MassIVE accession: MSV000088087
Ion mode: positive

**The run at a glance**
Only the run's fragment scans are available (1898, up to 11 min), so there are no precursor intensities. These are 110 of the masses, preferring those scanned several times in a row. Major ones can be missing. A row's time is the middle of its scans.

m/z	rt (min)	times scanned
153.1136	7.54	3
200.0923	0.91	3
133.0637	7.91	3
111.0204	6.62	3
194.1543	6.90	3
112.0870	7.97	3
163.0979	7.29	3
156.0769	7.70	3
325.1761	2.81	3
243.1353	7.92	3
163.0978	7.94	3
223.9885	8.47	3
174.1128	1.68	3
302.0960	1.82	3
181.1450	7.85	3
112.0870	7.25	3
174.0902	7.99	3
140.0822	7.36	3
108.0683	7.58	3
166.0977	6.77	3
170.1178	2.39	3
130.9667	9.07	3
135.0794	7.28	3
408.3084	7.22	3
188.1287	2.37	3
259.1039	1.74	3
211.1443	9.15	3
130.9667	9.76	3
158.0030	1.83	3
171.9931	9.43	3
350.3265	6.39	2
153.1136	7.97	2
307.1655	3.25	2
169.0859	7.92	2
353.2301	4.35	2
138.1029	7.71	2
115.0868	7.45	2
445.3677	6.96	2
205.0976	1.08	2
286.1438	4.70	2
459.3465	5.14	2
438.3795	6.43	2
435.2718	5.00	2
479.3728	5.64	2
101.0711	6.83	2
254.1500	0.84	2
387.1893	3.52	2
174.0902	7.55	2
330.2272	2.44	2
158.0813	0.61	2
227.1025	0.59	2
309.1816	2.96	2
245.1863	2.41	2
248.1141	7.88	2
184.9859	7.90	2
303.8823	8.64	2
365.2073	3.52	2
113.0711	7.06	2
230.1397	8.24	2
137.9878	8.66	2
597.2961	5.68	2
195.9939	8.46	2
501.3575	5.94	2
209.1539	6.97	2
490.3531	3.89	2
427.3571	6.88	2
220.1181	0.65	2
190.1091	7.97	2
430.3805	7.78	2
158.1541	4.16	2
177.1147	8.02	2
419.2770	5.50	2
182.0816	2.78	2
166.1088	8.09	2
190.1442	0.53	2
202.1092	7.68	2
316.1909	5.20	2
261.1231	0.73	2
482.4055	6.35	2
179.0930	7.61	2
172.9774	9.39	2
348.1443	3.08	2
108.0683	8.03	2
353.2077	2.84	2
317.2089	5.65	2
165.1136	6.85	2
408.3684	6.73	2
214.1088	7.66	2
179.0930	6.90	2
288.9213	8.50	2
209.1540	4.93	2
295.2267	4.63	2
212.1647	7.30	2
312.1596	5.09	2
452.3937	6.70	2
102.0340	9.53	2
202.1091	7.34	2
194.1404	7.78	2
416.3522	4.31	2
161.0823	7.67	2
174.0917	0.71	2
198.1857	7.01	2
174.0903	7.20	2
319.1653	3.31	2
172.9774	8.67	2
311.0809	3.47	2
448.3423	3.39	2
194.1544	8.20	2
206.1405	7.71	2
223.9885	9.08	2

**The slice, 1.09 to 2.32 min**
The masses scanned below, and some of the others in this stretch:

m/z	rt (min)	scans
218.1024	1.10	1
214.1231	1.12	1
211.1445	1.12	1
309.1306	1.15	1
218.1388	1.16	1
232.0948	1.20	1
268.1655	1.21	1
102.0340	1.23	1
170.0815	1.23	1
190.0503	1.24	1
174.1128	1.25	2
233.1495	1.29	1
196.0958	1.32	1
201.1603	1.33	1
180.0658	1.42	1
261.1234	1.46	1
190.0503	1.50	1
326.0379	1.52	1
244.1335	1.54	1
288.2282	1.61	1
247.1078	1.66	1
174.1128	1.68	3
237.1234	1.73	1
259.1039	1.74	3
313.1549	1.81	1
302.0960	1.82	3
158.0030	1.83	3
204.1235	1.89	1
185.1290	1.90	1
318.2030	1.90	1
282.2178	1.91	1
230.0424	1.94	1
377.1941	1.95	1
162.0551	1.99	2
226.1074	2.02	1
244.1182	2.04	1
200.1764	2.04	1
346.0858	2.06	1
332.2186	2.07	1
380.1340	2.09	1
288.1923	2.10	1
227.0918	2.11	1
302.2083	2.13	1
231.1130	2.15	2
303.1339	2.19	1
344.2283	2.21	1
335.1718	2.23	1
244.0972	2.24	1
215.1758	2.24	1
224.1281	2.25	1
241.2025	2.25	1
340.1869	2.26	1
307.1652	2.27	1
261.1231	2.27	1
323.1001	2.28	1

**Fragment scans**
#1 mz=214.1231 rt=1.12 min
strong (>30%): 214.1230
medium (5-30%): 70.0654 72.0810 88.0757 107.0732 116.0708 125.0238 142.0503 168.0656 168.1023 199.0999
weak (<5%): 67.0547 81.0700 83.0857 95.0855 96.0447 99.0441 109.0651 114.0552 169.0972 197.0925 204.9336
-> Peaks explained: 88.0757 C4H10NO+, 70.0654 C4H8N+. Tentative composition C14H16NO+. Confidence 0.79.

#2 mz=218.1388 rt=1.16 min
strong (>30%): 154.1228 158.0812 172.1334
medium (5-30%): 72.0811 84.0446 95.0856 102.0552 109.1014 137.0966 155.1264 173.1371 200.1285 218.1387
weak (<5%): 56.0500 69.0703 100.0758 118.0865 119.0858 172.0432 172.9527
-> Assigned ions: 172.1334 C9H18NO2+, 154.1228 C9H16NO+. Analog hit: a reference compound | CCCNC(CCC(=O)O)C(=O)O | [M+H]+ | delta +28.0313 | +C2H4. So [M+H]+ of C10H19NO4. Treat the relationship as a lead only.

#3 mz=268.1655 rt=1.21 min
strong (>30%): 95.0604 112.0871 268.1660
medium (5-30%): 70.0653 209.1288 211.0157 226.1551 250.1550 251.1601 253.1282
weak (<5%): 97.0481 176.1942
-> Assigned ions: 209.1288 C11H17N2O2+, 112.0871 C5H10N3+, 95.0604 C5H7N2+. C13H22N3O3+; most likely C13H21N3O3 as [M+H]+. No structure assigned. Confidence 0.95.
Possible structures for C13H21N3O3 [M+H]+ (probability):
- O=C(O)CCCCCCC(=O)NCCc1cnc[nH]1 (in silico): 0.18
- something else: 0.82

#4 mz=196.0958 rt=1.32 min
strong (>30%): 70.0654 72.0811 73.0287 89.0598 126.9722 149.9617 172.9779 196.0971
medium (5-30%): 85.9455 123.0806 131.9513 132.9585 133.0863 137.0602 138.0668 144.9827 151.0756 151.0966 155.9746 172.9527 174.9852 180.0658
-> Precursor loses CH3NO to 151.0756. Assigned ions: 89.0598 C4H9O2+, 73.0287 C3H5O2+, 72.0811 C4H10N+, 70.0654 C4H8N+. C10H14NO3+; most likely C10H13NO3 as [M+H]+. No structure assigned. Confidence 0.71.

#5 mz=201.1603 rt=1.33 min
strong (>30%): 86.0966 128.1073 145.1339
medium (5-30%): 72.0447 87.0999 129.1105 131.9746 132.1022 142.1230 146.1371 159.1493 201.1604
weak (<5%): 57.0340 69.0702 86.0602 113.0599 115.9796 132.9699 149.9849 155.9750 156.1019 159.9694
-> Fragments: 159.1493 C8H19N2O+, 145.1339 C7H17N2O+, 142.1230 C8H16NO+, 128.1073 C7H14NO+, 86.0966 C5H12N+, 72.0447 C3H6NO+. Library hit: C(C)C(=O)NCCCCCNC(C)=O; C10H20N2O2; [M+H]+.

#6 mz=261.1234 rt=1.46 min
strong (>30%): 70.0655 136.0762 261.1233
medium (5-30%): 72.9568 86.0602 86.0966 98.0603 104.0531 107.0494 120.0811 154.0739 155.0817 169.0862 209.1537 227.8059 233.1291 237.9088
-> Assigned product ions: 136.0762 C8H10NO+, 70.0655 C4H8N+. [M+H]+ of C14H16N2O3. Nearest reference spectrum cyclo(tyrosyl-prolyl), O=C1C(Cc2ccc(O)cc2)N=C(O)C2CCCN12; the fit is partial, so an isomer is as likely.

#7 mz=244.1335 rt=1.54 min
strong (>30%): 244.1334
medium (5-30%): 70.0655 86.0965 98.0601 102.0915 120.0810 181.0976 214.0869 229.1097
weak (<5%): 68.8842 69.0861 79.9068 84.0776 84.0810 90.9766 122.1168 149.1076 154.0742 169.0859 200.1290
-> Assigned ions: 214.0869 C13H12NO2+, 120.0810 C8H10N+, 102.0915 C5H12NO+, 98.0601 C5H8NO+, 86.0965 C5H12N+, 70.0655 C4H8N+. The ion is C15H18NO2+. Confidence 1.00.

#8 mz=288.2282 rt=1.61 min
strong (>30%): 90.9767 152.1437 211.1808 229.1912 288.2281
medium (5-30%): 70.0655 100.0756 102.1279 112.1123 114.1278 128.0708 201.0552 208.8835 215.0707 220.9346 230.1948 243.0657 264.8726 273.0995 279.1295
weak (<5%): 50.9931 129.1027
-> By mass alone: 152.1437 C10H18N+, 128.0708 C6H10NO2+, 114.1278 C7H16N+, 112.1123 C7H14N+, 70.0655 C4H8N+. No confident formula. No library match.

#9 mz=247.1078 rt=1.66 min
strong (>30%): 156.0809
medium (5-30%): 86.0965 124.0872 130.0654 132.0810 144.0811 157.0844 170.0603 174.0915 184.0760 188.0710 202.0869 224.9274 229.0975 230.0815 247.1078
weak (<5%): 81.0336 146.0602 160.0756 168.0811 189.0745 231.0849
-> Peaks explained: 230.0815 C13H12NO3+, 188.0710 C11H10NO2+, 174.0915 C11H12NO+, 156.0809 C11H10N+. C13H15N2O3+; most likely C13H14N2O3 as [M+H]+. No structure assigned. Confidence 0.93.
Possible structures for C13H14N2O3 [M+H]+ (probability):
- O=C(O)C1Cc2c([nH]c3ccccc23)C(CO)N1: 0.43
- 2-amino-5-(1H-indol-3-yl)-4-oxopentanoic acid, NC(CC(=O)Cc1c[nH]c2ccccc12)C(=O)O: 0.04
- something else: 0.53

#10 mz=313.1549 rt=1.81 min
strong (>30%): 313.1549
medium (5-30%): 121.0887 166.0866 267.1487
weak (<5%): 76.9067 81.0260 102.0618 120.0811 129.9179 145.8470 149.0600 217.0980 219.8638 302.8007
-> Assigned product ions: 267.1487 C17H19N2O+, 217.0980 C12H13N2O2+, 166.0866 C9H12NO2+, 149.0600 C9H9O2+, 120.0811 C8H10N+. C18H21N2O3+; most likely C18H20N2O3 as [M+H]+. No structure assigned. Confidence 0.94.
Possible structures for C18H20N2O3 [M+H]+ (probability):
- Phe-Phe, NC(Cc1ccccc1)C(=O)NC(Cc1ccccc1)C(=O)O: 0.19
- Cc1ccc(NC(=O)NC(Cc2ccccc2)C(=O)O)cc1C: 0.07
- Cc1ccc(NC(=O)NC(Cc2ccccc2)C(=O)O)c(C)c1: 0.04
- Cc1cccc(NC(=O)NC(Cc2ccccc2)C(=O)O)c1C: 0.04
- something else: 0.66

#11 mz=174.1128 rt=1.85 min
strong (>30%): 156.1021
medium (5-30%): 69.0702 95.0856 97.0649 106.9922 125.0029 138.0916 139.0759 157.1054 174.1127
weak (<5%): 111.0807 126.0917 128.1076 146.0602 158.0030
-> Fragments: 156.1021 C8H14NO2+, 97.0649 C6H9O+, 95.0856 C7H11+. C8H16NO3+; most likely C8H15NO3 as [M+H]+. No structure assigned. Confidence 0.79.
Possible structures for C8H15NO3 [M+H]+ (probability):
- 8-amino-3-oxooctanoic acid, NCCCCCC(=O)CC(=O)O: 0.10
- something else: 0.90

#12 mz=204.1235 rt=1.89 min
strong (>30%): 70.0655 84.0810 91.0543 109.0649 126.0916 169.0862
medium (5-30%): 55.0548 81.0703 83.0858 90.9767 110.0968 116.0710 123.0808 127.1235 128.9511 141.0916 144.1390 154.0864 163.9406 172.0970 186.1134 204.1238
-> Assigned product ions: 126.0916 C7H12NO+, 91.0543 C7H7+. The ion is C9H18NO4+. Confidence 0.97.

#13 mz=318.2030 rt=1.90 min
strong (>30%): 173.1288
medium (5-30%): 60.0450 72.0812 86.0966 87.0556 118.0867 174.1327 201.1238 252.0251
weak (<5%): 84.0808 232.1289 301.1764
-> Fragment formulas: 201.1238 C9H17N2O3+, 173.1288 C8H17N2O2+, 86.0966 C5H12N+, 60.0450 C2H6NO+. C14H28N3O5+; most likely C14H27N3O5 as [M+H]+. No structure assigned. Confidence 0.98.
Possible structures for C14H27N3O5 [M+H]+ (probability):
- Ser-Ile-Val, CCC(C)C(NC(=O)C(N)CO)C(=O)NC(C(=O)O)C(C)C: 0.35
- Ser-Leu-Val, CC(C)CC(NC(=O)C(N)CO)C(=O)NC(C(=O)O)C(C)C: 0.11
- something else: 0.54

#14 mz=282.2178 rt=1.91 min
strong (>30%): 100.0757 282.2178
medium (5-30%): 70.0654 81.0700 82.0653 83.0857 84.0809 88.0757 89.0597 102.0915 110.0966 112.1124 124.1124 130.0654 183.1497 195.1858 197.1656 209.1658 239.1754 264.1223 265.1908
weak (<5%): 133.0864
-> Fragments: 197.1656 C11H21N2O+, 112.1124 C7H14N+, 110.0966 C7H12N+, 100.0757 C5H10NO+, 82.0653 C5H8N+, 70.0654 C4H8N+. The ion is C15H28N3O2+. Confidence 0.93.

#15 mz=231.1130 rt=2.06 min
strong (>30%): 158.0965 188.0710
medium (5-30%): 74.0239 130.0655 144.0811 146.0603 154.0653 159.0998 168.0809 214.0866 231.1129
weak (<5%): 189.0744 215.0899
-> Assigned product ions: 188.0710 C11H10NO2+, 158.0965 C11H12N+. Neutral formula C13H14N2O2 ([M+H]+); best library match Tetrahydroharman-3-carboxylic acid, SMILES CC1NC(C(=O)O)Cc2c1[nH]c1ccccc21.

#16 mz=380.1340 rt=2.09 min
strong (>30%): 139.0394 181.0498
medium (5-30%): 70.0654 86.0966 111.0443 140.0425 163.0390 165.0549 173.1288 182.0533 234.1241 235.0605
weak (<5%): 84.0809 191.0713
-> C18H22NO8+; most likely C18H18O8 as [M+NH4]+. No structure assigned. Confidence 0.97.

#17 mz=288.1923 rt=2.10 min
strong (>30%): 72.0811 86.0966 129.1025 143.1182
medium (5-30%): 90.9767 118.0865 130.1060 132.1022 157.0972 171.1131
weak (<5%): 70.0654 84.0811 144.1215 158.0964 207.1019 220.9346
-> Fragments: 129.1025 C6H13N2O+, 86.0966 C5H12N+. C13H26N3O4+; most likely C13H25N3O4 as [M+H]+. No structure assigned. Confidence 0.96.
Possible structures for C13H25N3O4 [M+H]+ (probability):
- Gly-Val-Leu, CC(C)CC(NC(=O)C(NC(=O)CN)C(C)C)C(=O)O: 0.32
- Gly-Val-Ile, CCC(C)C(NC(=O)C(NC(=O)CN)C(C)C)C(=O)O: 0.07
- something else: 0.61

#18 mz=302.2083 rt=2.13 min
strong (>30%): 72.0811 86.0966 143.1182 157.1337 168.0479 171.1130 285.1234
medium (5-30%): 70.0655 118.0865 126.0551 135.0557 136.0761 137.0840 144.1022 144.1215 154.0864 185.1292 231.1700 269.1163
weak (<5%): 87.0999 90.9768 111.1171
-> Fragments: 143.1182 C7H15N2O+, 86.0966 C5H12N+. C14H28N3O4+; most likely C14H27N3O4 as [M+H]+. No structure assigned. Confidence 0.95.

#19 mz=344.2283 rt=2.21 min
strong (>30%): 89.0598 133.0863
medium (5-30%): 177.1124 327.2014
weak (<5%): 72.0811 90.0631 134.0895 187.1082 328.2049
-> Assigned ions: 327.2014 C14H31O8+, 177.1124 C8H17O4+, 133.0863 C6H13O3+, 89.0598 C4H9O2+. Best structure, with high confidence: heptaethylene glycol, OCCOCCOCCOCCOCCOCCOCCO (C14H30O8, [M+NH4]+). Confidence 0.96. Likely class: Organooxygen compounds.
Possible structures for C14H30O8 [M+NH4]+ (probability):
- heptaethylene glycol, OCCOCCOCCOCCOCCOCCOCCO: 0.96
- something else: 0.04

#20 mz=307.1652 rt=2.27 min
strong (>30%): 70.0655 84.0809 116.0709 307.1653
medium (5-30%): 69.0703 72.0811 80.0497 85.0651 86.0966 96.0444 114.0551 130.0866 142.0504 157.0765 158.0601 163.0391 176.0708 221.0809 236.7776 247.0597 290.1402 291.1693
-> Peaks explained: 163.0391 C9H7O3+, 130.0866 C6H12NO2+, 116.0709 C5H10NO2+, 114.0551 C5H8NO2+, 84.0809 C5H10N+, 70.0655 C4H8N+. C16H23N2O4+; most likely C16H22N2O4 as [M+H]+. No structure assigned. Confidence 0.81.

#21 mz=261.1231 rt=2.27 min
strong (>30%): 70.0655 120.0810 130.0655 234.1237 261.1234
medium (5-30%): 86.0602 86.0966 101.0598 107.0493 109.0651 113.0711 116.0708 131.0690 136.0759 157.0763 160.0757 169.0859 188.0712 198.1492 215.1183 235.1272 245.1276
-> Tentative composition C14H17N2O3+. Confidence 0.71.

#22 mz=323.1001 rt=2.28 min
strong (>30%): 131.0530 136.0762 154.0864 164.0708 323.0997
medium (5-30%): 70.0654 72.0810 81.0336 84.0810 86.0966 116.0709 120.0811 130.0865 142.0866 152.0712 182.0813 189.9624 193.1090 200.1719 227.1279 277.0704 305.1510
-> C16H16N2NaO4+; most likely C16H16N2O4 as [M+Na]+. No structure assigned. Another ion of the same compound would help confirm this. Confidence 0.78.

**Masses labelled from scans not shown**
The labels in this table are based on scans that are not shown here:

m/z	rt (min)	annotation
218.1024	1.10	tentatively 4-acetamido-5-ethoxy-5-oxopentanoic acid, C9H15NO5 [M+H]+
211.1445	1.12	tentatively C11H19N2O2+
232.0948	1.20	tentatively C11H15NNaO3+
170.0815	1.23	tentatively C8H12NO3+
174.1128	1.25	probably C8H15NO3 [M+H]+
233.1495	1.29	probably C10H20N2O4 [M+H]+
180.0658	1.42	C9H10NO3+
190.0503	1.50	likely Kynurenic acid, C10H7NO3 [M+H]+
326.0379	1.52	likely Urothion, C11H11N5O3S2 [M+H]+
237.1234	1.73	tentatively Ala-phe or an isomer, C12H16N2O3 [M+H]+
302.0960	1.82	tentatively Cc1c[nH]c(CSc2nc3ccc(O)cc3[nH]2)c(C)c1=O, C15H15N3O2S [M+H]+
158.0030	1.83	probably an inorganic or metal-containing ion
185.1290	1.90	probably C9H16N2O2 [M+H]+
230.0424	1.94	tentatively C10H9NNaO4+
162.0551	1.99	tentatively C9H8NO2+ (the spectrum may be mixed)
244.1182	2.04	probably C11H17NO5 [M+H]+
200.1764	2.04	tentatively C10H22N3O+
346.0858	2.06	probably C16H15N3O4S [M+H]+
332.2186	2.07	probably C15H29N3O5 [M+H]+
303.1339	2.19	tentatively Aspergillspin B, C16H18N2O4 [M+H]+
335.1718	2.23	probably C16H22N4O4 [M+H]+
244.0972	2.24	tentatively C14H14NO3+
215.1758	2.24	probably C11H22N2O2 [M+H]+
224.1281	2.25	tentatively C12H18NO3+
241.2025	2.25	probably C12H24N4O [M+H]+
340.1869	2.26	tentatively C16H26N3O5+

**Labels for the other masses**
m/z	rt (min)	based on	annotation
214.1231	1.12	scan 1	tentatively C14H16NO+
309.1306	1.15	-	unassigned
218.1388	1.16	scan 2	probably C10H19NO4 [M+H]+
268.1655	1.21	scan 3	probably C13H21N3O3 [M+H]+
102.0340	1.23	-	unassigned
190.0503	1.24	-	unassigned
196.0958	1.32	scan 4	probably C10H13NO3 [M+H]+
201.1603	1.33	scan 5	putatively CCC(=O)NCCCCCNC(C)=O, C10H20N2O2 [M+H]+
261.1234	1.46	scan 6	tentatively cyclo(tyrosyl-prolyl) or an isomer, C14H16N2O3 [M+H]+
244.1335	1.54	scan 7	C15H18NO2+
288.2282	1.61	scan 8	unassigned
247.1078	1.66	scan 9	probably C13H14N2O3 [M+H]+
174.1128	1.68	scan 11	probably C8H15NO3 [M+H]+
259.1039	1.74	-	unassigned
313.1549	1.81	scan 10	probably C18H20N2O3 [M+H]+
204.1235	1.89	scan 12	C9H18NO4+
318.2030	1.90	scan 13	probably C14H27N3O5 [M+H]+
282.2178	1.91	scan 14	C15H28N3O2+
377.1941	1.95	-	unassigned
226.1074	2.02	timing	probably [M+H-H2O]+ of the molecule that gives 244.1182 (C11H17NO5)
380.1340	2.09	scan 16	probably C18H18O8 [M+NH4]+
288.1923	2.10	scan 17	probably C13H25N3O4 [M+H]+
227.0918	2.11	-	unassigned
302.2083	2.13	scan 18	probably C14H27N3O4 [M+H]+
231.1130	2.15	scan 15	putatively Tetrahydroharman-3-carboxylic acid, C13H14N2O2 [M+H]+
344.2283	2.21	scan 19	heptaethylene glycol, C14H30O8 [M+NH4]+, usually a lab contaminant
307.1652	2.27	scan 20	probably C16H22N2O4 [M+H]+
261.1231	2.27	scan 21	tentatively C14H17N2O3+
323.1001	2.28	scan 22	probably C16H16N2O4 [M+Na]+

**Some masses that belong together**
- At 2.04 min, 2 masses probably come from one molecule, C11H17NO5: 244.1182 [M+H]+ and 226.1074 [M+H-H2O]+.